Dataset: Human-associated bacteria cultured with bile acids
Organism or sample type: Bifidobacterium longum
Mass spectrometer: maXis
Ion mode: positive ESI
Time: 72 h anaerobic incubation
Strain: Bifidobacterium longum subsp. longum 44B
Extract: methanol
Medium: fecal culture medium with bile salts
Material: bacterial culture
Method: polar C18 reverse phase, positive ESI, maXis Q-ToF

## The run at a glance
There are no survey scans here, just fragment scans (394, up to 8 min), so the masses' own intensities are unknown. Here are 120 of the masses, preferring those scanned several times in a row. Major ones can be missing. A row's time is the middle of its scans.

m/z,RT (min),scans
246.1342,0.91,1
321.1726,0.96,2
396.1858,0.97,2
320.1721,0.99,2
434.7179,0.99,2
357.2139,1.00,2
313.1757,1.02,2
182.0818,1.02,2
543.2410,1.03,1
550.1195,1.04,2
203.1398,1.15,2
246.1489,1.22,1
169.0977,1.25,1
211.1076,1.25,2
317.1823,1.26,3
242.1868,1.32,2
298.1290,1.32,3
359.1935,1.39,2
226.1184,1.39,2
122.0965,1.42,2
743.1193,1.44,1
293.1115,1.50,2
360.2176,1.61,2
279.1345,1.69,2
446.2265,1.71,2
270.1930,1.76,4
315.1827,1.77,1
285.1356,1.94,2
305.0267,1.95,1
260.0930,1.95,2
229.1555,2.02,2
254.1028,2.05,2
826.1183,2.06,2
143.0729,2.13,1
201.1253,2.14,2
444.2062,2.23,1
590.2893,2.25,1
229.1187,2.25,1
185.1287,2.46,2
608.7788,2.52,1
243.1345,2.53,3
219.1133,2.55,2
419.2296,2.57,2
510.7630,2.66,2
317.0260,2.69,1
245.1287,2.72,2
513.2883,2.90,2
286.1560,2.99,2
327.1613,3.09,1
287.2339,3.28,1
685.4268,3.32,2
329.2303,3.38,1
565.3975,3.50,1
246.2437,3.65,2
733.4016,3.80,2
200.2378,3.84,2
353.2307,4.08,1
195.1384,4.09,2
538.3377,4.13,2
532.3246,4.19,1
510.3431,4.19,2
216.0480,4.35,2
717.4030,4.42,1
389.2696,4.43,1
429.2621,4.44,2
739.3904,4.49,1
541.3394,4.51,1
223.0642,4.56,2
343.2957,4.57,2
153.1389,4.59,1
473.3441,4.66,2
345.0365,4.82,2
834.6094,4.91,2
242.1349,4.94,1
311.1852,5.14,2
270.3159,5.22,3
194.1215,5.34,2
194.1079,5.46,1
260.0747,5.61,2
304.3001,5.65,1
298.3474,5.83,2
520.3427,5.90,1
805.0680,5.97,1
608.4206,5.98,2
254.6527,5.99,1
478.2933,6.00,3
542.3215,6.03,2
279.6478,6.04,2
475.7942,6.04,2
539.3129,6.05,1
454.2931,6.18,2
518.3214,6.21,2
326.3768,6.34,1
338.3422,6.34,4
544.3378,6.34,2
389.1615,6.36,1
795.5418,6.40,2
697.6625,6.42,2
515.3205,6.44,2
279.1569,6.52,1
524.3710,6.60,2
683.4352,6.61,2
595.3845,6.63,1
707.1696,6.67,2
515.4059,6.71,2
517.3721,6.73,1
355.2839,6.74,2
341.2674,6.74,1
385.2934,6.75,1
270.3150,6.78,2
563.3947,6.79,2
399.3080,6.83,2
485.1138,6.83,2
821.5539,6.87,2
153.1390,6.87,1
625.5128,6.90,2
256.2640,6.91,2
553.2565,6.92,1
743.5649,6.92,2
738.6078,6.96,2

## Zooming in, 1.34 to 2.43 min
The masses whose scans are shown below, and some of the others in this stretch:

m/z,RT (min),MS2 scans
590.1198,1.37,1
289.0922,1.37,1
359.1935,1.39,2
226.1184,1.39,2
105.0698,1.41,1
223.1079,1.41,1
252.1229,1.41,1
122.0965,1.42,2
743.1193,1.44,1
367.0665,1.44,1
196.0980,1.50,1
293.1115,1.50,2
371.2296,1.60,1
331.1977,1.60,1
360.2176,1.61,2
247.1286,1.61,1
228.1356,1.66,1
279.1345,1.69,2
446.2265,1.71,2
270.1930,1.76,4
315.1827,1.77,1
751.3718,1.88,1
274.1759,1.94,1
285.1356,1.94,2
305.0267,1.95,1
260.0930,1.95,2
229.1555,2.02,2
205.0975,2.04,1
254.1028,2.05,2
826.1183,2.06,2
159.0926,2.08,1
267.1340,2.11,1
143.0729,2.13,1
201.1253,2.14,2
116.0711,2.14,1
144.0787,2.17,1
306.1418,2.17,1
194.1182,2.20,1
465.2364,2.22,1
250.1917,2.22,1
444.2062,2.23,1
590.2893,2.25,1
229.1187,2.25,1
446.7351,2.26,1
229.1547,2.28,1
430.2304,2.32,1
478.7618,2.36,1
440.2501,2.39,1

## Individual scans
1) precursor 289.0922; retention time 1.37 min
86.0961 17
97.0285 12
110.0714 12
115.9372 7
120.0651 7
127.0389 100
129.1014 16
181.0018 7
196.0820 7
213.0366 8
Mass differences fit C6H10O5 to 127.0389. Fragments with one fitting formula: 120.0651 C4H10NO3+, 97.0285 C5H5O2+, 86.0961 C5H12N+.

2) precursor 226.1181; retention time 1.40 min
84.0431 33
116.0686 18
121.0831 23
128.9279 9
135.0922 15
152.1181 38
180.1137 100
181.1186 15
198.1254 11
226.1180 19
Best ion formula, uncertain: C10H16N3O3+. Class: Carboxylic acids and derivatives.
Peaks: 135.0922 C8H11N2+ (C2H5NO3 lost); 152.1181 C8H14N3+ (C2H2O3 lost); 180.1137 C9H14N3O+ (CH2O2 lost); 226.1180 precursor

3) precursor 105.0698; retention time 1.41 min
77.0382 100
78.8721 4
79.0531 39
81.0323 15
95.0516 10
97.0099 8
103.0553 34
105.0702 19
Likely formula C8H10O ([M+H-H2O]+, ion C8H9+). This scan alone may not settle the call.
Peaks: 77.0382 C6H5+ (C2H4 lost); 105.0702 precursor
Ranked candidates for C8H10O [M+H-H2O]+: 2-Phenylethanol, OCCc1ccccc1, p=0.33; 1-Phenylethanol, CC(O)c1ccccc1, p=0.06; 4-Methylbenzyl alcohol, Cc1ccc(CO)cc1, p=0.03; none of these, p=0.58

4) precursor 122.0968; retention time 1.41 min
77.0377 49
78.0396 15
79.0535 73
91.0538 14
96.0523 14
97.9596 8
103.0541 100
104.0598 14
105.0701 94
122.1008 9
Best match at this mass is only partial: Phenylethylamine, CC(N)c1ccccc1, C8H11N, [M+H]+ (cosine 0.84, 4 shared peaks). Ranked ion formulas (unconfirmed): C8H12N+ 0.89. If right, neutral C8H11N, [M+H]+. If C8H12N+: fragments: 105.0701 C8H9+, 91.0538 C7H7+, 79.0535 C6H7+, 77.0377 C6H5+. Mass differences fit NH3 to 105.0701, CH5N to 91.0538, C2H7N to 77.0377.

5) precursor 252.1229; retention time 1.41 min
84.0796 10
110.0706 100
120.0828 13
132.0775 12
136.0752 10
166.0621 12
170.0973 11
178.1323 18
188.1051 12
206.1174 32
Best ion formula, uncertain: C13H18NO4+. Much of the strong signal is not assigned to this ion.

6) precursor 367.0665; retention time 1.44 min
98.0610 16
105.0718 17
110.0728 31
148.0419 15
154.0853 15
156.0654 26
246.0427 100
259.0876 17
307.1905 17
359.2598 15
No confident match or formula.

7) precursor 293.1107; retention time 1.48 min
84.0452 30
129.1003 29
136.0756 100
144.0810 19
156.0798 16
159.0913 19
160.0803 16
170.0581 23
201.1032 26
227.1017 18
Fragments with one fitting formula: 84.0452 C4H6NO+.

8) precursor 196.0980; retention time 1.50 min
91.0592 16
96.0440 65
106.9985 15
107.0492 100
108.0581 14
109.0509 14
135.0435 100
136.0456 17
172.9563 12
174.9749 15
Likely formula C10H13NO3 ([M+H]+, ion C10H14NO3+). This scan alone may not settle the call.
Peaks: 96.0440 C5H6NO+; 107.0492 C7H7O+ (C3H7NO2 lost); 135.0435 C8H7O2+ (C2H7NO lost)

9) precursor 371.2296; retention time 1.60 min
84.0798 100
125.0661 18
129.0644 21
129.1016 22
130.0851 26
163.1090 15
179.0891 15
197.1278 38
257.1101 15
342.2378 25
Composition C17H31N4O5+; not identified further. This scan alone may not settle the call.

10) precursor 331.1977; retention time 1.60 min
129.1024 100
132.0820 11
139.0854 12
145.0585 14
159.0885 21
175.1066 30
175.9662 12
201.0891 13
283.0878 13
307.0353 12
Best ion formula, uncertain: C14H27N4O5+. This scan alone may not settle the call.
Peaks: 129.1024 C6H13N2O+; 159.0885 C5H11N4O2+; 175.1066 C7H15N2O3+; 201.0891 C11H11N3O+•
Ranked candidates for C14H26N4O5 [M+H]+: Leu-Gln-Ala, CC(C)CC(N)C(=O)NC(CCC(N)=O)C(=O)NC(C)C(=O)O, p=0.11; Ile-Gln-Ala, CCC(C)C(N)C(=O)NC(CCC(N)=O)C(=O)NC(C)C(=O)O, p=0.05; Ala-Gln-Ile, CCC(C)C(NC(=O)C(CCC(N)=O)NC(=O)C(C)N)C(=O)O, p=0.03; none of these, p=0.81

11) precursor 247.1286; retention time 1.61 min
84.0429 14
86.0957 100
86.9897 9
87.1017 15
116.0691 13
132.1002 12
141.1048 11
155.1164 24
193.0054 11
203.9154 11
Composition C10H19N2O5+; not identified further. This scan alone may not settle the call.

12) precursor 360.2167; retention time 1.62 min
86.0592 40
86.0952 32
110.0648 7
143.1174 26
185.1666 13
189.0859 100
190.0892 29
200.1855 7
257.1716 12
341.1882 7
Best ion formula, uncertain: C21H30NO4+. Much of the strong signal is not assigned to this ion.

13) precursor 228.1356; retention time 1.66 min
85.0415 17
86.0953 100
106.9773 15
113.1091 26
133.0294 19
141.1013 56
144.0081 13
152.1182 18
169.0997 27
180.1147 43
Composition C10H18N3O3+; not identified further. This scan alone may not settle the call.

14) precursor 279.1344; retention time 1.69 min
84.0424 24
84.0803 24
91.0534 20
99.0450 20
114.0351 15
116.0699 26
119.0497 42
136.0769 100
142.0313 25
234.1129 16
Best ion formula, uncertain: C14H19N2O4+.

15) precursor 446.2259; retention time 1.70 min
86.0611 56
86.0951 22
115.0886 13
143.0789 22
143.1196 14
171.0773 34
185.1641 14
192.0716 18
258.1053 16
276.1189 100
Likely formula C18H31N5O8 ([M+H]+, ion C18H32N5O8+). This scan alone may not settle the call.
Peaks: 171.0773 C7H11N2O3+; 185.1641 C10H21N2O+; 258.1053 C5H16N5O7+; 276.1189 C10H18N3O6+

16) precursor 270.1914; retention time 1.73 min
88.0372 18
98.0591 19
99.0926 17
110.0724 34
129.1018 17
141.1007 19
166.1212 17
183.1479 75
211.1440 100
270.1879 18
Likely formula C12H23N5O2 ([M+H]+, ion C12H24N5O2+). Class: Carboxylic acids and derivatives. This scan alone may not settle the call.
Peaks: 98.0591 C5H8NO+; 99.0926 C5H11N2+; 129.1018 C6H13N2O+; 166.1212 C8H14N4+•; 211.1440 C11H19N2O2+ (CH5N3 lost)
Ranked candidates for C12H23N5O2 [M+H]+: cyclo(L-Leu-Arg), CC(C)CC1NC(=O)C(CCCNC(=N)N)NC1=O, p=0.31; CCC(C)C1NC(=O)C(CCCNC(=N)N)NC1=O (in silico), p=0.06; none of these, p=0.63

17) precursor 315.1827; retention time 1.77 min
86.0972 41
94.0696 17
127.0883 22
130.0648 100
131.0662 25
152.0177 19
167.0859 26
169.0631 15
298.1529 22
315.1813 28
Best ion formula, uncertain: C17H23N4O2+. This scan alone may not settle the call.

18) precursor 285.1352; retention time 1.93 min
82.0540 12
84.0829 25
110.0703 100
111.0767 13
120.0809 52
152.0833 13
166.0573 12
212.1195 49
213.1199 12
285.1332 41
Likely formula C15H16N4O2 ([M+H]+, ion C15H17N4O2+). This scan alone may not settle the call.
Peaks: 110.0703 C5H8N3+; 120.0809 C8H10N+; 152.0833 C9H12O2+•; 285.1332 precursor
Ranked candidates: CYCLO(-HIS-PHE), O=C1NC(Cc2cnc[nH]2)C(=O)NC1Cc1ccccc1 as [M+H]+, p=0.15; Histidinyl-Phenylalanine, NC(Cc1cnc[nH]1)C(=O)NC(Cc1ccccc1)C(=O)O as [M+H-H2O]+, p=0.03; none of these, p=0.82

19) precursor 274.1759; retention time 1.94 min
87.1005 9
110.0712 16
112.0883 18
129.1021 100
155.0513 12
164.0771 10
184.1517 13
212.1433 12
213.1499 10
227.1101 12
Likely formula C12H23N3O4 ([M+H]+, ion C12H24N3O4+). This scan alone may not settle the call.
Peaks: 110.0712 C5H8N3+; 129.1021 C6H13N2O+
Ranked candidates for C12H23N3O4 [M+H]+: Gly-Val-Val, CC(C)C(NC(=O)C(NC(=O)CN)C(C)C)C(=O)O, p=0.16; none of these, p=0.84

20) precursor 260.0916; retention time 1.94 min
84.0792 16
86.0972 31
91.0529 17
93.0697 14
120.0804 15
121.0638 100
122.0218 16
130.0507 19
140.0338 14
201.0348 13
Likely formula C14H13NO4 ([M+H]+, ion C14H14NO4+).
Peaks: 93.0697 C7H9+; 120.0804 C8H10N+; 121.0638 C8H9O+; 130.0507 C5H8NO3+; 140.0338 C6H6NO3+

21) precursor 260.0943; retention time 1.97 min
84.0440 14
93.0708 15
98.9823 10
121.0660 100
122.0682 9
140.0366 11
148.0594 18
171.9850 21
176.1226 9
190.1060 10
Composition C11H18NO4S+; not identified further. This scan alone may not settle the call.

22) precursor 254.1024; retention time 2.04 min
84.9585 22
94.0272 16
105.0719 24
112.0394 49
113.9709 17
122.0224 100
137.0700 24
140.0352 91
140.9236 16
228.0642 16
Composition C12H16NO5+; not identified further. This scan alone may not settle the call.

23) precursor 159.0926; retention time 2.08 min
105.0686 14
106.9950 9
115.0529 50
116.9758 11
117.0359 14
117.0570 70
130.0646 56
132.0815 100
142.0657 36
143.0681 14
Likely formula C10H10N2 ([M+H]+, ion C10H11N2+). This scan alone may not settle the call.
Peaks: 117.0570 C8H7N+•; 130.0646 C9H8N+ (CH3N lost); 132.0815 C9H10N+ (HCN lost); 142.0657 C10H8N+ (NH3 lost)
Ranked candidates for C10H10N2 [M+H]+: 1,2,3,4-tetrahydropyrrolo[2,3-b]indole, c1ccc2c3c([nH]c2c1)NCC3, p=0.32; 3-(aziridin-2-yl)-1H-indole, c1ccc2c(C3CN3)c[nH]c2c1, p=0.11; 2-(1H-indol-3-yl)ethanimine, N=CCc1c[nH]c2ccccc12, p=0.07; none of these, p=0.50

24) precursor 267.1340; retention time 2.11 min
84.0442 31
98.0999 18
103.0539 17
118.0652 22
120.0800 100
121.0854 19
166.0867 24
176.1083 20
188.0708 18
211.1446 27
Likely formula C13H18N2O4 ([M+H]+, ion C13H19N2O4+). Class: Carboxylic acids and derivatives. This scan alone may not settle the call.
Peaks: 84.0442 C4H6NO+; 103.0539 C8H7+; 118.0652 C8H8N+; 120.0800 C8H10N+; 166.0867 C9H12NO2+; 188.0708 C11H10NO2+; 211.1446 C11H19N2O2+ (C2O2 lost)

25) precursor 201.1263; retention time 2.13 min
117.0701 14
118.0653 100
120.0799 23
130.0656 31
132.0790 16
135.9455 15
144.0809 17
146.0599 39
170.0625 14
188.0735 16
Fragments with one fitting formula: 144.0809 C10H10N+, 130.0656 C9H8N+, 117.0701 C9H9+.

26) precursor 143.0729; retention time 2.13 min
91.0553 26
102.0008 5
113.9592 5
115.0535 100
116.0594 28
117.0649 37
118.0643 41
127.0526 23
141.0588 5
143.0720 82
Fragments with one fitting formula: 115.0535 C9H7+.

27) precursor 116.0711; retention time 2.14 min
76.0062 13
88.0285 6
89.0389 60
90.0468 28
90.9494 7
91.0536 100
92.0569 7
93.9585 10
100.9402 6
Best ion formula, uncertain: C5H10NO2+. May be an in-source fragment. Much of the strong signal is not assigned to this ion.

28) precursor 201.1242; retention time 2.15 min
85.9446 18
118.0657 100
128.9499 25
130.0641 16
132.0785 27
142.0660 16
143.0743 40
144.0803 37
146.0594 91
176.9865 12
Best ion formula, uncertain: C9H17N2O3+. This scan alone may not settle the call. Much of the strong signal is not assigned to this ion.

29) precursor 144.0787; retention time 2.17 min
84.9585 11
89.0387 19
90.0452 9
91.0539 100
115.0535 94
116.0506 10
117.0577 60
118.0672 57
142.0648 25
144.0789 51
Fragments with one fitting formula: 142.0648 C10H8N+, 115.0535 C9H7+, 91.0539 C7H7+.

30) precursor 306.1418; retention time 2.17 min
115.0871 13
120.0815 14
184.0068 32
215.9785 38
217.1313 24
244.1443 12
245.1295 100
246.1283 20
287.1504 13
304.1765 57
Fragments with one fitting formula: 120.0815 C8H10N+, 115.0871 C5H11N2O+.

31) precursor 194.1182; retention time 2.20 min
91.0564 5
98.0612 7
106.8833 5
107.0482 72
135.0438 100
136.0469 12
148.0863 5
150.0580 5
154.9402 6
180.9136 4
Composition C11H16NO2+; not identified further. This scan alone may not settle the call.
Peaks: 107.0482 C7H7O+ (C4H9NO lost); 135.0438 C8H7O2+ (C3H9N lost)

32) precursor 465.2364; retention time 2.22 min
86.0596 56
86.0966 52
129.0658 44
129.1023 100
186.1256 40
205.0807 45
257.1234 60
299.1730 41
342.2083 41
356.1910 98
Fragments with one fitting formula: 129.0658 C5H9N2O2+, 86.0966 C5H12N+, 86.0596 C4H8NO+.

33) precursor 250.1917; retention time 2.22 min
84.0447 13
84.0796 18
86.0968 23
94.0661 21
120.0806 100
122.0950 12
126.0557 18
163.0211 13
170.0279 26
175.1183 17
Best ion formula, uncertain: C14H24N3O+.
Peaks: 84.0447 C4H6NO+; 86.0968 C5H12N+; 94.0661 C6H8N+; 120.0806 C8H10N+

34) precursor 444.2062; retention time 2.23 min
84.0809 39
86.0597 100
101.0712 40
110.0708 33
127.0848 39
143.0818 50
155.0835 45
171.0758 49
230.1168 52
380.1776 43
Ranked ion formulas (unconfirmed): C22H30N5O3S+ 0.16. Fragments with one fitting formula: 171.0758 C7H11N2O3+, 110.0708 C5H8N3+, 101.0712 C4H9N2O+, 86.0597 C4H8NO+, 84.0809 C5H10N+.

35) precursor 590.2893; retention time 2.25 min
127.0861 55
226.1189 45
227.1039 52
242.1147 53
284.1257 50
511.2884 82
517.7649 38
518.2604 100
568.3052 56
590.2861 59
No annotation.

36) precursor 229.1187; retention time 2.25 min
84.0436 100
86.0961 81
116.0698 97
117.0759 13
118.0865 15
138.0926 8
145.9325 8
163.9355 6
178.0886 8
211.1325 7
Likely formula C10H16N2O4 ([M+H]+, ion C10H17N2O4+). Class: Carboxylic acids and derivatives.
Peaks: 84.0436 C4H6NO+; 86.0961 C5H12N+; 116.0698 C5H10NO2+; 118.0865 C5H12NO2+

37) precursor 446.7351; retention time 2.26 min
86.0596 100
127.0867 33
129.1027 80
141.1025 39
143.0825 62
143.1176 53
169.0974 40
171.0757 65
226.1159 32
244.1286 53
Fragments with one fitting formula: 171.0757 C7H11N2O3+, 141.1025 C7H13N2O+, 129.1027 C6H13N2O+, 127.0867 C6H11N2O+, 86.0596 C4H8NO+.

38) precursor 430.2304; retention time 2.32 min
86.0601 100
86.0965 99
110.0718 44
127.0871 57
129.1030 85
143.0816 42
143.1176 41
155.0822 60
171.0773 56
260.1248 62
Best ion formula, uncertain: C18H32N5O7+.
Peaks: 86.0601 C4H8NO+; 86.0965 C5H12N+; 110.0718 C5H8N3+; 127.0871 C6H11N2O+; 129.1030 C6H13N2O+; 143.0816 C6H11N2O2+; 143.1176 C7H15N2O+; 155.0822 C7H11N2O2+; 171.0773 C7H11N2O3+; 260.1248 C10H18N3O5+

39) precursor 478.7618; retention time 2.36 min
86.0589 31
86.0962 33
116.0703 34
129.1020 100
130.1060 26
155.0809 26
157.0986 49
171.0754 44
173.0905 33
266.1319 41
Fragments with one fitting formula: 116.0703 C5H10NO2+, 86.0962 C5H12N+.

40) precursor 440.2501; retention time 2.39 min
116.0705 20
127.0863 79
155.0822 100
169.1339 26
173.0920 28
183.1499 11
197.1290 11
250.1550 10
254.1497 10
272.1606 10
Tentatively CC(C)CC(NC(=O)C1CCCN1C(=O)CN)C(=O)NCC(=O)N1CCCC1C(=O)O or a related isomer (C20H33N5O6, [M+H]+). Class: Polypeptides.
Peaks: 116.0705 C5H10NO2+; 127.0863 C6H11N2O+; 155.0822 C7H11N2O2+; 169.1339 C9H17N2O+; 173.0920 C7H13N2O3+; 183.1499 C10H19N2O+; 197.1290 C10H17N2O2+; 250.1550 C13H20N3O2+; 254.1497 C12H20N3O3+; 272.1606 C12H22N3O4+
Ranked candidates for C20H33N5O6 [M+H]+: CC(C)CC(NC(=O)C1CCCN1C(=O)CN)C(=O)NCC(=O)N1CCCC1C(=O)O, p=0.39; CCC(C)C(NC(=O)C1CCCN1C(=O)CN)C(=O)NCC(=O)N1CCCC1C(=O)O, p=0.15; none of these, p=0.46

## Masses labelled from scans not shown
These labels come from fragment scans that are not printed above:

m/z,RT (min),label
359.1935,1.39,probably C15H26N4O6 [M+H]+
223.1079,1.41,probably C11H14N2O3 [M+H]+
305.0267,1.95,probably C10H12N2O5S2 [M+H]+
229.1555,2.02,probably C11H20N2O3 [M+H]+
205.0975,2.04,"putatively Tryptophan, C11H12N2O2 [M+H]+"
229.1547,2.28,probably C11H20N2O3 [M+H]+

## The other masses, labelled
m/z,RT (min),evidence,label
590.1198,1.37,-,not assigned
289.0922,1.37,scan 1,not assigned
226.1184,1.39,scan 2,tentatively C10H16N3O3+
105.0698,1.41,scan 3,probably C8H10O [M+H-H2O]+
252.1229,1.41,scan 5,tentatively C13H18NO4+ (the spectrum may be mixed)
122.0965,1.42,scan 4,not assigned
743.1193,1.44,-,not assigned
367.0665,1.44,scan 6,not assigned
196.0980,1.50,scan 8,probably C10H13NO3 [M+H]+
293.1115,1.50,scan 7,not assigned
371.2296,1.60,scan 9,probably C17H31N4O5+
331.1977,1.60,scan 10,tentatively C14H27N4O5+
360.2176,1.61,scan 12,tentatively C21H30NO4+ (the spectrum may be mixed)
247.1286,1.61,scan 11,probably C10H19N2O5+
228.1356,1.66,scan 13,probably C10H18N3O3+
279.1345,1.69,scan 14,tentatively C14H19N2O4+
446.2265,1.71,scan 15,probably C18H31N5O8 [M+H]+
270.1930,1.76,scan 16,probably C12H23N5O2 [M+H]+
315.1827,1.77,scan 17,tentatively C17H23N4O2+
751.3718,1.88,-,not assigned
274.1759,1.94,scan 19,probably C12H23N3O4 [M+H]+
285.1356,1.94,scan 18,probably C15H16N4O2 [M+H]+
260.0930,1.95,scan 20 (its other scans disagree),probably C14H13NO4 [M+H]+
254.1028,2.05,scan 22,probably C12H16NO5+
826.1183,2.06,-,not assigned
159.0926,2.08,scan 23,probably C10H10N2 [M+H]+
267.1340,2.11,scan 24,probably C13H18N2O4 [M+H]+
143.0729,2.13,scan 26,not assigned
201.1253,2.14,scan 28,tentatively C9H17N2O3+ (the spectrum may be mixed)
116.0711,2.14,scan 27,tentatively C5H10NO2+ (the spectrum may be mixed)
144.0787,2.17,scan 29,not assigned
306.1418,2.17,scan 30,not assigned
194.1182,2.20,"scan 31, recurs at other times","probably C11H16NO2+ (perhaps background, or a peak's tail)"
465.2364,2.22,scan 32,not assigned
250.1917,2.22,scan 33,tentatively C14H24N3O+
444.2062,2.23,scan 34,not assigned
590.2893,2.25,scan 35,not assigned
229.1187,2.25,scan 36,probably C10H16N2O4 [M+H]+
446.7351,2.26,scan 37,not assigned
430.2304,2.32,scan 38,tentatively C18H32N5O7+
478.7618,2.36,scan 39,not assigned
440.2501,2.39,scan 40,"tentatively CC(C)CC(NC(=O)C1CCCN1C(=O)CN)C(=O)NCC(=O)N1CCCC1C(=O)O or an isomer, C20H33N5O6 [M+H]+"